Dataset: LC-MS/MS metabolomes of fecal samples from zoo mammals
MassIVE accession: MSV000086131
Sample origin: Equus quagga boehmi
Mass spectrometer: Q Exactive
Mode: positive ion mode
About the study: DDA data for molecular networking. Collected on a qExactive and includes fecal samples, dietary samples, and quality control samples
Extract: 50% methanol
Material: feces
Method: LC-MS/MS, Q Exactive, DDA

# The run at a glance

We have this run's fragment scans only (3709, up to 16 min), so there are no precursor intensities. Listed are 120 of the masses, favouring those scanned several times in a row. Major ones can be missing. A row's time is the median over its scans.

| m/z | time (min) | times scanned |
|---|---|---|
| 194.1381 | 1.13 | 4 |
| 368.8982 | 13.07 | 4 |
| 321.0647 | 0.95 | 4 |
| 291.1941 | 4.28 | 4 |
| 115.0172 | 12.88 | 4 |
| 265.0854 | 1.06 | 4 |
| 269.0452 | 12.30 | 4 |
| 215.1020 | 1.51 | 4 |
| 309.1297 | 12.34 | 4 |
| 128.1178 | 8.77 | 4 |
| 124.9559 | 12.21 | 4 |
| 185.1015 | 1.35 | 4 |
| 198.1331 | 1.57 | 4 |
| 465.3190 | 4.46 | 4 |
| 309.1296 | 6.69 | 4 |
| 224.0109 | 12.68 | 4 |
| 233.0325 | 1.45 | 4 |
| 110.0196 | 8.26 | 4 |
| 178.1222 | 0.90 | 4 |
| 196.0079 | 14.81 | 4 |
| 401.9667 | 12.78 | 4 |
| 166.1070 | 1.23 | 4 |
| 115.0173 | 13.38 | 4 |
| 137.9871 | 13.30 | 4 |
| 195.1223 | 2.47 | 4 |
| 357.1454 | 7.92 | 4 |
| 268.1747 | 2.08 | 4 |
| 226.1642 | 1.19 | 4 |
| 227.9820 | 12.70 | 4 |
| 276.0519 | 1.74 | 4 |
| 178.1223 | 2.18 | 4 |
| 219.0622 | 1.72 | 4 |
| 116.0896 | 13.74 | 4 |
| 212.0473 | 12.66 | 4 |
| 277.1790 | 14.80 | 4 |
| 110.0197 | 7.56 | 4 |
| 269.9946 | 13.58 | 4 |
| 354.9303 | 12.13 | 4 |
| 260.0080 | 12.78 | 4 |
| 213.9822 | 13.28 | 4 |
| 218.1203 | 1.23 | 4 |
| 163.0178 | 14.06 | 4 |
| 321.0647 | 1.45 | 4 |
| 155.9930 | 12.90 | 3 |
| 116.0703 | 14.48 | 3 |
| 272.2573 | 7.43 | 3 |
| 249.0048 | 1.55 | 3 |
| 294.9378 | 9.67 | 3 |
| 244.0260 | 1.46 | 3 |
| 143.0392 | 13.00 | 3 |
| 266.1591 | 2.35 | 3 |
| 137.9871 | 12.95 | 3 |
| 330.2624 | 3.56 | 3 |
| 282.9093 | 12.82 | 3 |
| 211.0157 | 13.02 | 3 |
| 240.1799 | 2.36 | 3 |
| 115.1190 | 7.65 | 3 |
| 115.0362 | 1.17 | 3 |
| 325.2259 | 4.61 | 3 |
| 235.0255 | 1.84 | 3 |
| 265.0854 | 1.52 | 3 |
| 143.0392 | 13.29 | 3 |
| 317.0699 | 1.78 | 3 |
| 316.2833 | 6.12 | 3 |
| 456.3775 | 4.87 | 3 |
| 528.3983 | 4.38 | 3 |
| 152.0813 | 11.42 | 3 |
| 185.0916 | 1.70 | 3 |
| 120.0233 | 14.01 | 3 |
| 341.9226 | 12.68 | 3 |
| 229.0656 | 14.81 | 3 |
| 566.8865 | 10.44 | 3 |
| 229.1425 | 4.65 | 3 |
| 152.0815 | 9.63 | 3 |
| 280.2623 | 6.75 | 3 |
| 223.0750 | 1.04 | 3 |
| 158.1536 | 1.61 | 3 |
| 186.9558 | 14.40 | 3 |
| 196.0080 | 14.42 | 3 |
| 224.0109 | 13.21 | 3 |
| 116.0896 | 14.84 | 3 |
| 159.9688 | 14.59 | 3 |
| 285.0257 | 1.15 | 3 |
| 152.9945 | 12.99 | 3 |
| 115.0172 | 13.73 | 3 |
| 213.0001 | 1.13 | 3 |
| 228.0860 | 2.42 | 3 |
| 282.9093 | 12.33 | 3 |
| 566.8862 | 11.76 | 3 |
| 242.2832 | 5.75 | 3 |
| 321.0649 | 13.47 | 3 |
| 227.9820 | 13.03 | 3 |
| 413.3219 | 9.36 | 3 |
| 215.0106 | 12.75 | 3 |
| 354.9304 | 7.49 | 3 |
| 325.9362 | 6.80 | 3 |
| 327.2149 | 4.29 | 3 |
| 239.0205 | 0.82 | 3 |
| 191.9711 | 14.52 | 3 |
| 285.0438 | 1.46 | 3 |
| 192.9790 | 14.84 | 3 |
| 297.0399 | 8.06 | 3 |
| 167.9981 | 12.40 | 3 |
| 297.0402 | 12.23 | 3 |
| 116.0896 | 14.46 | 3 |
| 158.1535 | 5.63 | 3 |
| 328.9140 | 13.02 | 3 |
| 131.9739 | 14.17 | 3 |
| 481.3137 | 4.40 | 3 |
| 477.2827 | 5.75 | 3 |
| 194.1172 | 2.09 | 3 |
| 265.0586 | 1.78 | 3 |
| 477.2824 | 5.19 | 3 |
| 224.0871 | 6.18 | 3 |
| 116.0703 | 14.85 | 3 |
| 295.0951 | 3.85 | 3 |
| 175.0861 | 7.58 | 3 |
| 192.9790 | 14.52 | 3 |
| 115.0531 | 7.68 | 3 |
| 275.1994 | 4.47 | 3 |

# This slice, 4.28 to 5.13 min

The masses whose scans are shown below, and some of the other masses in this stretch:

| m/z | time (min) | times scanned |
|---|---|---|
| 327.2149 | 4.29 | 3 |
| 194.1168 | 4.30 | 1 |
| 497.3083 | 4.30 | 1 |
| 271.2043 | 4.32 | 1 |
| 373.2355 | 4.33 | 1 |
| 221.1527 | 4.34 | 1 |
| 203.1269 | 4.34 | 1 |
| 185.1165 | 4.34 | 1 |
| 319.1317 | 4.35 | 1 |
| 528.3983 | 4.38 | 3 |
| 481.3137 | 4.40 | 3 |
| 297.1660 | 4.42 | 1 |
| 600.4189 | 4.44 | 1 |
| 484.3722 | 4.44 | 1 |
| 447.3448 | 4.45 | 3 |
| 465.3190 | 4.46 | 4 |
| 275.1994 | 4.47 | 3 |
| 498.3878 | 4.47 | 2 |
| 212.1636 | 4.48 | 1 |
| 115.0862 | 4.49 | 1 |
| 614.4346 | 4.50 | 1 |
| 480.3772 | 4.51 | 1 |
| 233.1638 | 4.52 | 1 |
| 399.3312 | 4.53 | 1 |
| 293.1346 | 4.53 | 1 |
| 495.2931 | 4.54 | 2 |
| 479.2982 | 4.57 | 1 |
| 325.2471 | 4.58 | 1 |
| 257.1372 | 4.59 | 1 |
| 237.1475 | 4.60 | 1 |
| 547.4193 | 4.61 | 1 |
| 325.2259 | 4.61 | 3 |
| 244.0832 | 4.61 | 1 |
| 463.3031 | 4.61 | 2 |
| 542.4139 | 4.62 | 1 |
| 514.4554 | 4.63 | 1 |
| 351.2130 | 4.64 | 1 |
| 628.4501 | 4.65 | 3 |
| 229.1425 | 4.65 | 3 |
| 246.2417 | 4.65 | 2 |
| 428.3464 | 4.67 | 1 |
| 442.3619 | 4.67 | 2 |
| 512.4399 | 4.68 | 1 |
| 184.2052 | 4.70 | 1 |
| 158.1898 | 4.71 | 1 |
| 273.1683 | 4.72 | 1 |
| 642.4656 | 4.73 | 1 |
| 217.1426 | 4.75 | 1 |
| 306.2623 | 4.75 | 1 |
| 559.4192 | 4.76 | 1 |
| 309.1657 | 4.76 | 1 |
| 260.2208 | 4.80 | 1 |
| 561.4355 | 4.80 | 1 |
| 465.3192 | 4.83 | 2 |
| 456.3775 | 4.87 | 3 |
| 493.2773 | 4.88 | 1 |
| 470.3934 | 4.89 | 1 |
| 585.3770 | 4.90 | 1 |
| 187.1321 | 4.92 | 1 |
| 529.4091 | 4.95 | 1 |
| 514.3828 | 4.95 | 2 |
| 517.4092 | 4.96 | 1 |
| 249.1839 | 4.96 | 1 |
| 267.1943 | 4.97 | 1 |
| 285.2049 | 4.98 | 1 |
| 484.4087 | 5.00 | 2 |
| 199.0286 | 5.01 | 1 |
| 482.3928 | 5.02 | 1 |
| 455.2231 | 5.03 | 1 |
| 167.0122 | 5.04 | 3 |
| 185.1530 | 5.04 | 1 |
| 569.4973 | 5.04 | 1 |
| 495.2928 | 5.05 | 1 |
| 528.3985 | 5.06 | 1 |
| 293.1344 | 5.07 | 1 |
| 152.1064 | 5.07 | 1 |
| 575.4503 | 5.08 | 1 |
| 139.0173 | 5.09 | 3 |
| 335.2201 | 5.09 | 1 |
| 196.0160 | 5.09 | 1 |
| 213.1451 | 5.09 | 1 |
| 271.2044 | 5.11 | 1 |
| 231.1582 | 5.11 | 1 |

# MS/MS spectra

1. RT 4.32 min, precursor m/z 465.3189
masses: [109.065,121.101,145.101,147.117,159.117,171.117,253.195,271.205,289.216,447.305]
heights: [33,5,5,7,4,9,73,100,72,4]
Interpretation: Ion formula C27H45O6+; adduct and structure open. Estimated probability 0.99.
Fragment ions: 109.065 C7H9O+; 121.101 C9H13+; 145.101 C11H13+; 147.117 C11H15+; 159.117 C12H15+; 171.117 C13H15+; 253.195 C19H25+; 271.205 C19H27O+; 289.216 C19H29O2+

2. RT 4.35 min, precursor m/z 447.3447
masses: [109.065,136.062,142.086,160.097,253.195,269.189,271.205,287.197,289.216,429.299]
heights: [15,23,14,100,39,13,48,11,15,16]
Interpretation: Ion formula probably C28H47O4+. A better scan would help confirm this. Much of the strong signal is not assigned to this ion.

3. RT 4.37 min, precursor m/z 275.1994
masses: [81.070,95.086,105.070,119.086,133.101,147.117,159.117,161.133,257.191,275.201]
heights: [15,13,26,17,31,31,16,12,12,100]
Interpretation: Ion formula C18H27O2+; adduct and structure open. Estimated probability 1.00. Likely class: Fatty Acyls.
Fragment ions: 81.070 C6H9+; 95.086 C7H11+; 105.070 C8H9+; 119.086 C9H11+; 133.101 C10H13+; 147.117 C11H15+; 159.117 C12H15+; 161.133 C12H17+; 257.191 C18H25O+ (H2O lost); 275.201 C18H27O2+ precursor

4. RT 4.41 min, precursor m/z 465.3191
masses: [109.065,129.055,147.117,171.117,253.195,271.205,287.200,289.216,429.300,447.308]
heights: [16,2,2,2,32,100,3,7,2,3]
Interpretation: Ion formula C27H45O6+; adduct and structure open. Estimated probability 0.99.
Fragment ions: 109.065 C7H9O+; 253.195 C19H25+; 271.205 C19H27O+; 289.216 C19H29O2+

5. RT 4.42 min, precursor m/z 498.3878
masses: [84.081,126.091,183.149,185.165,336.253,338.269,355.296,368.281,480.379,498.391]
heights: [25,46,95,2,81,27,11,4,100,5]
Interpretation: Ion formula probably C27H52N3O5+. Estimated probability 0.83.
Fragment ions: 84.081 C5H10N+; 126.091 C7H12NO+; 183.149 C10H19N2O+; 336.253 C20H34NO3+; 338.269 C20H36NO3+; 355.296 C20H39N2O3+; 368.281 C21H38NO4+; 480.379 C27H50N3O4+ (H2O lost); 498.391 C27H52N3O5+ precursor

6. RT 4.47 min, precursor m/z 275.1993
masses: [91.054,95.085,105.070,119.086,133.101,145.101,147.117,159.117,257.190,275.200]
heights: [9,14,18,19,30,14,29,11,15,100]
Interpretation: Ion formula C18H27O2+; adduct and structure open. Estimated probability 1.00. Likely class: Fatty Acyls.
Fragment ions: 91.054 C7H7+; 95.085 C7H11+; 105.070 C8H9+; 119.086 C9H11+; 133.101 C10H13+; 145.101 C11H13+; 147.117 C11H15+; 159.117 C12H15+; 257.190 C18H25O+ (H2O lost); 275.200 C18H27O2+ precursor

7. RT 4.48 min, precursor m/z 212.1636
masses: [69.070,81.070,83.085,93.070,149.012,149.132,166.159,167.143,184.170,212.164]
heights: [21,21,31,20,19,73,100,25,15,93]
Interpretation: Ion formula C12H22NO2+; adduct and structure open. Estimated probability 1.00.
Fragment ions: 69.070 C5H9+; 81.070 C6H9+; 83.085 C6H11+; 93.070 C7H9+; 149.132 C11H17+ (CH5NO2 lost); 166.159 C11H20N+ (CH2O2 lost); 167.143 C11H19O+ (CH3NO lost); 184.170 C11H22NO+ (CO lost); 212.164 C12H22NO2+ precursor

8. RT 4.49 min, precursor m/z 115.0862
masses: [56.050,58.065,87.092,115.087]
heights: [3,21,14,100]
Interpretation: Tentatively 1,3-Dimethyl-2-imidazolidinone, CN1CCN(C)C1=O (C5H10N2O, [M+H]+). Estimated probability 0.68.
Fragment ions: 56.050 C3H6N+ (C2H5NO lost); 58.065 C3H8N+ (C2H3NO lost); 87.092 C4H11N2+ (CO lost); 115.087 C5H11N2O+ precursor
Candidates for C5H10N2O [M+H]+, with the chance of each: 1,3-Dimethyl-2-imidazolidinone, CN1CCN(C)C1=O: 0.68; 1-methylpiperazin-2-one, CN1CCNCC1=O: 0.07; none of these: 0.25

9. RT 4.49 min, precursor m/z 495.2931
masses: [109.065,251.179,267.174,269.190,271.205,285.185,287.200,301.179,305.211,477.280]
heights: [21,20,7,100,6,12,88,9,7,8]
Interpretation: Ion formula probably C27H43O8+. Estimated probability 0.58.
Fragment ions: 109.065 C7H9O+; 251.179 C19H23+; 267.174 C19H23O+; 269.190 C19H25O+; 271.205 C19H27O+; 285.185 C19H25O2+; 287.200 C19H27O2+; 301.179 C19H25O3+; 305.211 C19H29O3+

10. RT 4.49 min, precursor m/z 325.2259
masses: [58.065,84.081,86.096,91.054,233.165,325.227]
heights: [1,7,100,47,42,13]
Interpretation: Putatively Denatonium (C21H29N2O, [M]+): CC[N+](CC)(CC(=O)Nc1c(C)cccc1C)Cc1ccccc1. Class: Organic acids and derivatives > Carboxylic acids and derivatives.
Fragment ions: 58.065 C3H8N+; 84.081 C5H10N+; 86.096 C5H12N+; 91.054 C7H7+ benzyl/tropylium; 233.165 C14H21N2O+ (C7H8 lost); 325.227 C21H29N2O+ precursor

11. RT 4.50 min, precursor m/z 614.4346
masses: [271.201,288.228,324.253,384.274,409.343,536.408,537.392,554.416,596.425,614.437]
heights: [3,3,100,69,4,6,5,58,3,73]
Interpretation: Precursor loses C2H4O2 to 554.416. Candidate ion formulas, none certain: C32H60N3O8+ 0.89. If right, neutral C32H59N3O8, [M+H]+. Under C32H60N3O8+: fragments: 554.416 C30H56N3O6+, 384.274 C21H38NO5+, 324.253 C19H34NO3+. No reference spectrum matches.

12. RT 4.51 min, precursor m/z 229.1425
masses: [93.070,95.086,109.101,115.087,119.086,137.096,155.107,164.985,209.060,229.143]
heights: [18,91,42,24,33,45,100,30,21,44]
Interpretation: Ion C12H21O4+, likely [M+H]+ of C12H20O4; structure open. Estimated probability 0.94.
Fragment ions: 93.070 C7H9+; 95.086 C7H11+; 109.101 C8H13+; 119.086 C9H11+; 137.096 C9H13O+ (C3H8O3 lost); 155.107 C9H15O2+ (C3H6O2 lost); 229.143 C12H21O4+ precursor

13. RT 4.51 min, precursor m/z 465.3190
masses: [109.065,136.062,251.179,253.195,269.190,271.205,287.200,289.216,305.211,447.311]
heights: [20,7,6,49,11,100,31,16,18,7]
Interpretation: Ion formula C27H45O6+; adduct and structure open. Estimated probability 0.99.
Fragment ions: 109.065 C7H9O+; 251.179 C19H23+; 253.195 C19H25+; 271.205 C19H27O+; 287.200 C19H27O2+; 289.216 C19H29O2+; 305.211 C19H29O3+; 447.311 C27H43O5+ (H2O lost)

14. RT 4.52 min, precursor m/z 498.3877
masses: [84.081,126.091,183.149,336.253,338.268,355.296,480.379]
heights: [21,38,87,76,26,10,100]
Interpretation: Ion formula probably C27H52N3O5+. Estimated probability 0.83.
Fragment ions: 84.081 C5H10N+; 126.091 C7H12NO+; 183.149 C10H19N2O+; 336.253 C20H34NO3+; 338.268 C20H36NO3+; 355.296 C20H39N2O3+; 480.379 C27H50N3O4+ (H2O lost)

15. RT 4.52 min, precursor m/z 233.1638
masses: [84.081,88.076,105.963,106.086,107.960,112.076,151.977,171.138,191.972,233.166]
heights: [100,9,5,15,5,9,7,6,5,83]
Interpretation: Ion C14H21N2O+, likely [M+H]+ of C14H20N2O; structure open. Estimated probability 0.90.
Fragment ions: 84.081 C5H10N+; 88.076 C4H10NO+; 112.076 C6H10NO+; 233.166 C14H21N2O+ precursor
Candidates for C14H20N2O [M+H]+, with the chance of each: Cc1cccc(C)c1NC(=O)CN(C)C1CC1 (in silico): 0.10; none of these: 0.90

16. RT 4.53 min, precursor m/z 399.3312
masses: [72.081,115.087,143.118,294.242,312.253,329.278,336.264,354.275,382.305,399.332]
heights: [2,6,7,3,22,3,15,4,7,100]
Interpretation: Ion C21H43N4O3+, likely [M+H]+ of C21H42N4O3; structure open. Estimated probability 0.89.
Fragment ions: 72.081 C4H10N+; 115.087 C5H11N2O+; 143.118 C7H15N2O+; 294.242 C18H32NO2+; 312.253 C18H34NO3+ (C3H9N3 lost); 336.264 C19H34N3O2+; 354.275 C19H36N3O3+ (C2H7N lost); 382.305 C21H40N3O3+ (NH3 lost); 399.332 C21H43N4O3+ precursor

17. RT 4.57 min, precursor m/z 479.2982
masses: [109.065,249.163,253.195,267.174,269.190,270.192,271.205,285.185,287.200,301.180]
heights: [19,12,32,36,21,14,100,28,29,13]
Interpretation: Ion C27H43O7+, likely [M+H]+ of C27H42O7; structure open. Estimated probability 0.93. Likely class: Steroids and steroid derivatives.
Fragment ions: 109.065 C7H9O+; 249.163 C19H21+; 253.195 C19H25+; 269.190 C19H25O+; 271.205 C19H27O+; 285.185 C19H25O2+; 287.200 C19H27O2+; 301.180 C19H25O3+

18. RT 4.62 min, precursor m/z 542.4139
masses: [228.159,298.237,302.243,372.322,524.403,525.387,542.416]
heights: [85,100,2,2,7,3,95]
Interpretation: Ion C29H56N3O6+, likely [M+H]+ of C29H55N3O6; structure open. Estimated probability 0.96.
Fragment ions: 228.159 C12H22NO3+; 298.237 C17H32NO3+; 542.416 C29H56N3O6+ precursor

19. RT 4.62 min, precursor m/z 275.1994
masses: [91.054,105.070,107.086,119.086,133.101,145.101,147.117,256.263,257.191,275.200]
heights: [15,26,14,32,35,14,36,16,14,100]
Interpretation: Ion formula C18H27O2+; adduct and structure open. Estimated probability 1.00. Likely class: Fatty Acyls.
Fragment ions: 91.054 C7H7+; 105.070 C8H9+; 107.086 C8H11+; 119.086 C9H11+; 133.101 C10H13+; 145.101 C11H13+; 147.117 C11H15+; 257.191 C18H25O+ (H2O lost); 275.200 C18H27O2+ precursor

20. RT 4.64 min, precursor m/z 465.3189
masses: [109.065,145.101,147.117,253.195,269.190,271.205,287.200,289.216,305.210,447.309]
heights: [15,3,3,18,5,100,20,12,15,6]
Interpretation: Ion formula C27H45O6+; adduct and structure open. Estimated probability 0.99.
Fragment ions: 109.065 C7H9O+; 253.195 C19H25+; 271.205 C19H27O+; 287.200 C19H27O2+; 289.216 C19H29O2+; 305.210 C19H29O3+; 447.309 C27H43O5+ (H2O lost)

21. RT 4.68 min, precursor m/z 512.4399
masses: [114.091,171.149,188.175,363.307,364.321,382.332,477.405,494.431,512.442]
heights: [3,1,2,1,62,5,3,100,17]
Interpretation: Ion C29H58N3O4+, likely [M+H]+ of C29H57N3O4; structure open. Estimated probability 0.73.
Fragment ions: 364.321 C23H42NO2+; 382.332 C23H44NO3+; 494.431 C29H56N3O3+ (H2O lost); 512.442 C29H58N3O4+ precursor

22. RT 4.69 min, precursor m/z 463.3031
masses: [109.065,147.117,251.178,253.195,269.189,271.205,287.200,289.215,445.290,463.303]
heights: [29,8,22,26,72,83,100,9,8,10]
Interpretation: Ion formula C27H43O6+; adduct and structure open. Estimated probability 1.00.
Fragment ions: 109.065 C7H9O+; 147.117 C11H15+; 251.178 C19H23+; 253.195 C19H25+; 269.189 C19H25O+; 271.205 C19H27O+; 287.200 C19H27O2+; 289.215 C19H29O2+; 463.303 C27H43O6+ precursor

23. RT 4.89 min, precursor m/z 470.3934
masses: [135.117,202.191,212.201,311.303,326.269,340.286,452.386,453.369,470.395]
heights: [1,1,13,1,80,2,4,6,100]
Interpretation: Ion formula probably C26H52N3O4+. Estimated probability 0.79.
Fragment ions: 212.201 C13H26NO+; 326.269 C19H36NO3+; 453.369 C26H49N2O4+ (NH3 lost); 470.395 C26H52N3O4+ precursor

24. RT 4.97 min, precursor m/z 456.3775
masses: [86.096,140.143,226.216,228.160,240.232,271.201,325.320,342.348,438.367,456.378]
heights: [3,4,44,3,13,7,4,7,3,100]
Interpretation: Ion C25H50N3O4+, likely [M+H]+ of C25H49N3O4; structure open. Estimated probability 0.87. Likely class: Fatty Acyls.
Fragment ions: 86.096 C5H12N+; 140.143 C9H18N+; 226.216 C14H28NO+; 228.160 C12H22NO3+; 240.232 C15H30NO+; 271.201 C14H27N2O3+; 342.348 C20H44N3O+; 456.378 C25H50N3O4+ precursor
Candidates for C25H49N3O4 [M+H]+, with the chance of each: CCCCCCCCCCC(=O)NCCCCNCCCCCNC(=O)CCCC(=O)O (in silico): 0.18; none of these: 0.82

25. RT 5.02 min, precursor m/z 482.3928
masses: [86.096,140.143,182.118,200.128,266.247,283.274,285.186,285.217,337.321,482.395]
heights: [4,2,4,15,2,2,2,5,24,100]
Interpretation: Ion formula probably C27H52N3O4+. Another ion of the same compound would help confirm this. Estimated probability 0.53.
Fragment ions: 86.096 C5H12N+; 140.143 C9H18N+; 182.118 C10H16NO2+; 200.128 C10H18NO3+; 266.247 C17H32NO+; 283.274 C17H35N2O+; 285.217 C15H29N2O3+; 337.321 C21H41N2O+; 482.395 C27H52N3O4+ precursor

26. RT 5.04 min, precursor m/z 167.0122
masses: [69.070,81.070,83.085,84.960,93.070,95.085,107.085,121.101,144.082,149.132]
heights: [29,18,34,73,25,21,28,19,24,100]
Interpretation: Likely inorganic or metal-containing ion. A better scan would help confirm this. Estimated probability 0.78.

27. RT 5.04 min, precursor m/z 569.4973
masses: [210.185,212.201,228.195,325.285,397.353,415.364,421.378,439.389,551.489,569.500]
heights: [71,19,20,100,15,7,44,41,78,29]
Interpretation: Best formula C32H64N4O4 as [M+H]+; not identified further.
Fragment ions: 210.185 C13H24NO+; 212.201 C13H26NO+; 228.195 C13H26NO2+; 325.285 C19H37N2O2+; 397.353 C22H45N4O2+; 415.364 C22H47N4O3+; 421.378 C26H49N2O2+; 439.389 C26H51N2O3+; 551.489 C32H63N4O3+ (H2O lost); 569.500 C32H65N4O4+ precursor

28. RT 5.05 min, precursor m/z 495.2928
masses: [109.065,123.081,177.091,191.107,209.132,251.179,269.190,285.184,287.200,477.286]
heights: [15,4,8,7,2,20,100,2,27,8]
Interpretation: Ion formula probably C27H43O8+. Estimated probability 0.67.
Fragment ions: 109.065 C7H9O+; 177.091 C11H13O2+; 191.107 C12H15O2+; 251.179 C19H23+; 269.190 C19H25O+; 287.200 C19H27O2+; 477.286 C27H41O7+ (H2O lost)

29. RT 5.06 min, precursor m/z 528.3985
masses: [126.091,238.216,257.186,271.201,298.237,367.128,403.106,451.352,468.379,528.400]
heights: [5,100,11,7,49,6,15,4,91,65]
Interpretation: Ion C28H54N3O6+, likely [M+H]+ of C28H53N3O6; structure open. Estimated probability 0.85.
Fragment ions: 126.091 C7H12NO+; 238.216 C15H28NO+; 257.186 C13H25N2O3+; 271.201 C14H27N2O3+; 298.237 C17H32NO3+; 451.352 C26H47N2O4+ (C2H7NO2 lost); 468.379 C26H50N3O4+ (C2H4O2 lost); 528.400 C28H54N3O6+ precursor

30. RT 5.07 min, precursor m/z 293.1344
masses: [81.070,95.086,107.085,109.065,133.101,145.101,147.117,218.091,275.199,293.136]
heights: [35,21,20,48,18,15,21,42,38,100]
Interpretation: Ion formula probably C14H22NaO5+. Estimated probability 0.56.
Fragment ions: 81.070 C6H9+; 95.086 C7H11+; 107.085 C8H11+; 109.065 C7H9O+; 133.101 C10H13+; 145.101 C11H13+; 147.117 C11H15+; 218.091 C11H15NaO3+•; 293.136 C14H22NaO5+ precursor

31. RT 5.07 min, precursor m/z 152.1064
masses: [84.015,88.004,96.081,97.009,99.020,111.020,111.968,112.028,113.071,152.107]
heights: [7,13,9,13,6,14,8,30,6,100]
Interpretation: Ion formula probably C9H14NO+. The call may need more than this one scan.

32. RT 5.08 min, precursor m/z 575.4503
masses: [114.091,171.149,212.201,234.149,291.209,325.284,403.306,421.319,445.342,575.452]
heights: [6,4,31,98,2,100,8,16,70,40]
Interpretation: Ion C33H59N4O4+, likely [M+H]+ of C33H58N4O4; structure open. Estimated probability 0.71.
Fragment ions: 114.091 C6H12NO+; 171.149 C9H19N2O+; 212.201 C13H26NO+; 234.149 C14H20NO2+; 325.284 C19H37N2O2+; 403.306 C23H39N4O2+; 445.342 C27H45N2O3+; 575.452 C33H59N4O4+ precursor

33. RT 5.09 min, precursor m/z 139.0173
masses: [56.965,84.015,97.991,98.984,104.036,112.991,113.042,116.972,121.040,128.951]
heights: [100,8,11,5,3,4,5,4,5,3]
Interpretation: Reads as calcium adduct ion (CaC4H7N2O+). Estimated probability 0.92.

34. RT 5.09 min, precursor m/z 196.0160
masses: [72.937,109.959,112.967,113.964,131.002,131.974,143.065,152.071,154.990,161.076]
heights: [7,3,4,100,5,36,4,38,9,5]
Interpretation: Reads as iron adduct ion (FeC6H10N3O+). Estimated probability 0.86.

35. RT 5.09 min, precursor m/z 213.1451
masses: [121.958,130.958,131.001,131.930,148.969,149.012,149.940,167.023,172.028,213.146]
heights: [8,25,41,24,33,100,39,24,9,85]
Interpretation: Likely inorganic or metal-containing ion. A better scan would help confirm this. Estimated probability 0.77.

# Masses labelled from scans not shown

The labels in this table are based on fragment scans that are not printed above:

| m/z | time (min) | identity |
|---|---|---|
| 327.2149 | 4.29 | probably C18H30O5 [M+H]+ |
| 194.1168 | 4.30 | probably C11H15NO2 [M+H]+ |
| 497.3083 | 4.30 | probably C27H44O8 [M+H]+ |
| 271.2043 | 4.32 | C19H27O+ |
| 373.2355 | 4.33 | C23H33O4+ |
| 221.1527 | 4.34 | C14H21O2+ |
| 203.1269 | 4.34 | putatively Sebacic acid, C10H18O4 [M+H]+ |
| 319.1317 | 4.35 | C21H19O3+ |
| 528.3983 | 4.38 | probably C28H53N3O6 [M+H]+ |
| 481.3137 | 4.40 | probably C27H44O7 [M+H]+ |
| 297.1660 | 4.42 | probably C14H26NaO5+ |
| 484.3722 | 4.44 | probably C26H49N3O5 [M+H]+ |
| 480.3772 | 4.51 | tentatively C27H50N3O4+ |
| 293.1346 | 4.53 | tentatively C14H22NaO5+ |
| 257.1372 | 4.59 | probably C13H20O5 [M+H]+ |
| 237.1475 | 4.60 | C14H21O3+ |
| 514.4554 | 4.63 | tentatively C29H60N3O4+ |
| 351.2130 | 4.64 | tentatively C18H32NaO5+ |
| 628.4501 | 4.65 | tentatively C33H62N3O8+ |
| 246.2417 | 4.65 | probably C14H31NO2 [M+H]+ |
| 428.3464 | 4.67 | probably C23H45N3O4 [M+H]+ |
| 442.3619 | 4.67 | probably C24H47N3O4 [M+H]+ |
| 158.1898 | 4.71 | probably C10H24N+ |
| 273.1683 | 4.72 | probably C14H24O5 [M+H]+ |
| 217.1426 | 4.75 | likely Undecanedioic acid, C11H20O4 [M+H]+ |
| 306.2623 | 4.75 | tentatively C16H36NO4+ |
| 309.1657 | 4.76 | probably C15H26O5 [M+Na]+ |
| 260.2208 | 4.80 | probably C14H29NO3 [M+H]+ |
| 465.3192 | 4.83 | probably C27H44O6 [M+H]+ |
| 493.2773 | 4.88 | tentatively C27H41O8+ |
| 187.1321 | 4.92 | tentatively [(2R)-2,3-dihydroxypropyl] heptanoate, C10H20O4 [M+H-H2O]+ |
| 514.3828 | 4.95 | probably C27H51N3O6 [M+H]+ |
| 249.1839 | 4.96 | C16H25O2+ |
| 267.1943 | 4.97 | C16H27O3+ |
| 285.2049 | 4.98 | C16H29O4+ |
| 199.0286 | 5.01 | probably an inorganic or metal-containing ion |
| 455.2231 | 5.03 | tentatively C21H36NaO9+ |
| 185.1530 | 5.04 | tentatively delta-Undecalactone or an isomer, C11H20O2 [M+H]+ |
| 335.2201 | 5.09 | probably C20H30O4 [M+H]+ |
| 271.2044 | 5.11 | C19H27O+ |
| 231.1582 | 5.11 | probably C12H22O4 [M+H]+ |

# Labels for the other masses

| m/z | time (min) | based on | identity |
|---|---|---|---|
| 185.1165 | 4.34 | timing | probably [M+H-H2O]+ of the molecule that gives 203.1269 (putatively Sebacic acid) |
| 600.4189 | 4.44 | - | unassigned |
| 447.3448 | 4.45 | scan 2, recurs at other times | tentatively C28H47O4+ (the spectrum may be mixed) (perhaps background, or a peak's tail) |
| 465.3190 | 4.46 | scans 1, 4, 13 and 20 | C27H45O6+ |
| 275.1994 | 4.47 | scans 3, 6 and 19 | C18H27O2+ |
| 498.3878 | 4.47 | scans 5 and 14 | tentatively C27H52N3O5+ |
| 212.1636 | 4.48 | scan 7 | C12H22NO2+ |
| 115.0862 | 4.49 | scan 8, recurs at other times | tentatively 1,3-Dimethyl-2-imidazolidinone, C5H10N2O [M+H]+ (perhaps background, or a peak's tail) |
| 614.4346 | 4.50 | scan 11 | unassigned |
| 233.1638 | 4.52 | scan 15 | probably C14H20N2O [M+H]+ |
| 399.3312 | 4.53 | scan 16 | probably C21H42N4O3 [M+H]+ |
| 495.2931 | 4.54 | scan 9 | tentatively C27H43O8+ |
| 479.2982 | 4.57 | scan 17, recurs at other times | probably C27H42O7 [M+H]+ (perhaps background, or a peak's tail) |
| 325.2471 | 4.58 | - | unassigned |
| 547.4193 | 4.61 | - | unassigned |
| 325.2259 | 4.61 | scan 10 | putatively Denatonium, C21H29N2O [M]+, usually a lab contaminant |
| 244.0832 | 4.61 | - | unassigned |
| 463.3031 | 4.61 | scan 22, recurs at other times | C27H43O6+ (perhaps background, or a peak's tail) |
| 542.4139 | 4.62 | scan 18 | probably C29H55N3O6 [M+H]+ |
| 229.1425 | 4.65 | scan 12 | probably C12H20O4 [M+H]+ |
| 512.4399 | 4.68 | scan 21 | probably C29H57N3O4 [M+H]+ |
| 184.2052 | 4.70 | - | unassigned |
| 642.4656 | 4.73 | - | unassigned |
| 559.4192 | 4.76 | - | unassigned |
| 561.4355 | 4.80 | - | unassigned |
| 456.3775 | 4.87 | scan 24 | probably C25H49N3O4 [M+H]+ |
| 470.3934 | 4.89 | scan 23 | tentatively C26H52N3O4+ |
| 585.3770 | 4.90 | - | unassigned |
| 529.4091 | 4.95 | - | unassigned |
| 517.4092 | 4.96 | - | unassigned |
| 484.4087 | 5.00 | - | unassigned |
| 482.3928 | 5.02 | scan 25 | tentatively C27H52N3O4+ |
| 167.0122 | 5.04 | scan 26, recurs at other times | probably an inorganic or metal-containing ion (perhaps background, or a peak's tail) |
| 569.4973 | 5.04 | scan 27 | probably C32H64N4O4 [M+H]+ |
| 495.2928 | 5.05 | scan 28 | tentatively C27H43O8+ |
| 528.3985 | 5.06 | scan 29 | probably C28H53N3O6 [M+H]+ |
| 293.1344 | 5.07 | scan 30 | tentatively C14H22NaO5+ |
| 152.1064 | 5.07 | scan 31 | tentatively C9H14NO+ |
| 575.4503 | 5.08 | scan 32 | probably C33H58N4O4 [M+H]+ |
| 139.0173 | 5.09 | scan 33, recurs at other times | probably a calcium adduct ion (perhaps background, or a peak's tail) |
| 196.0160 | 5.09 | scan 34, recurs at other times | probably an iron adduct ion (perhaps background, or a peak's tail) |
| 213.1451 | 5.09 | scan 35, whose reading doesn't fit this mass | unassigned |

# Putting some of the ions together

- At 4.34 min, 2 masses probably come from one molecule, putatively Sebacic acid (C10H18O4): 203.1269 [M+H]+ and 185.1165 [M+H-H2O]+.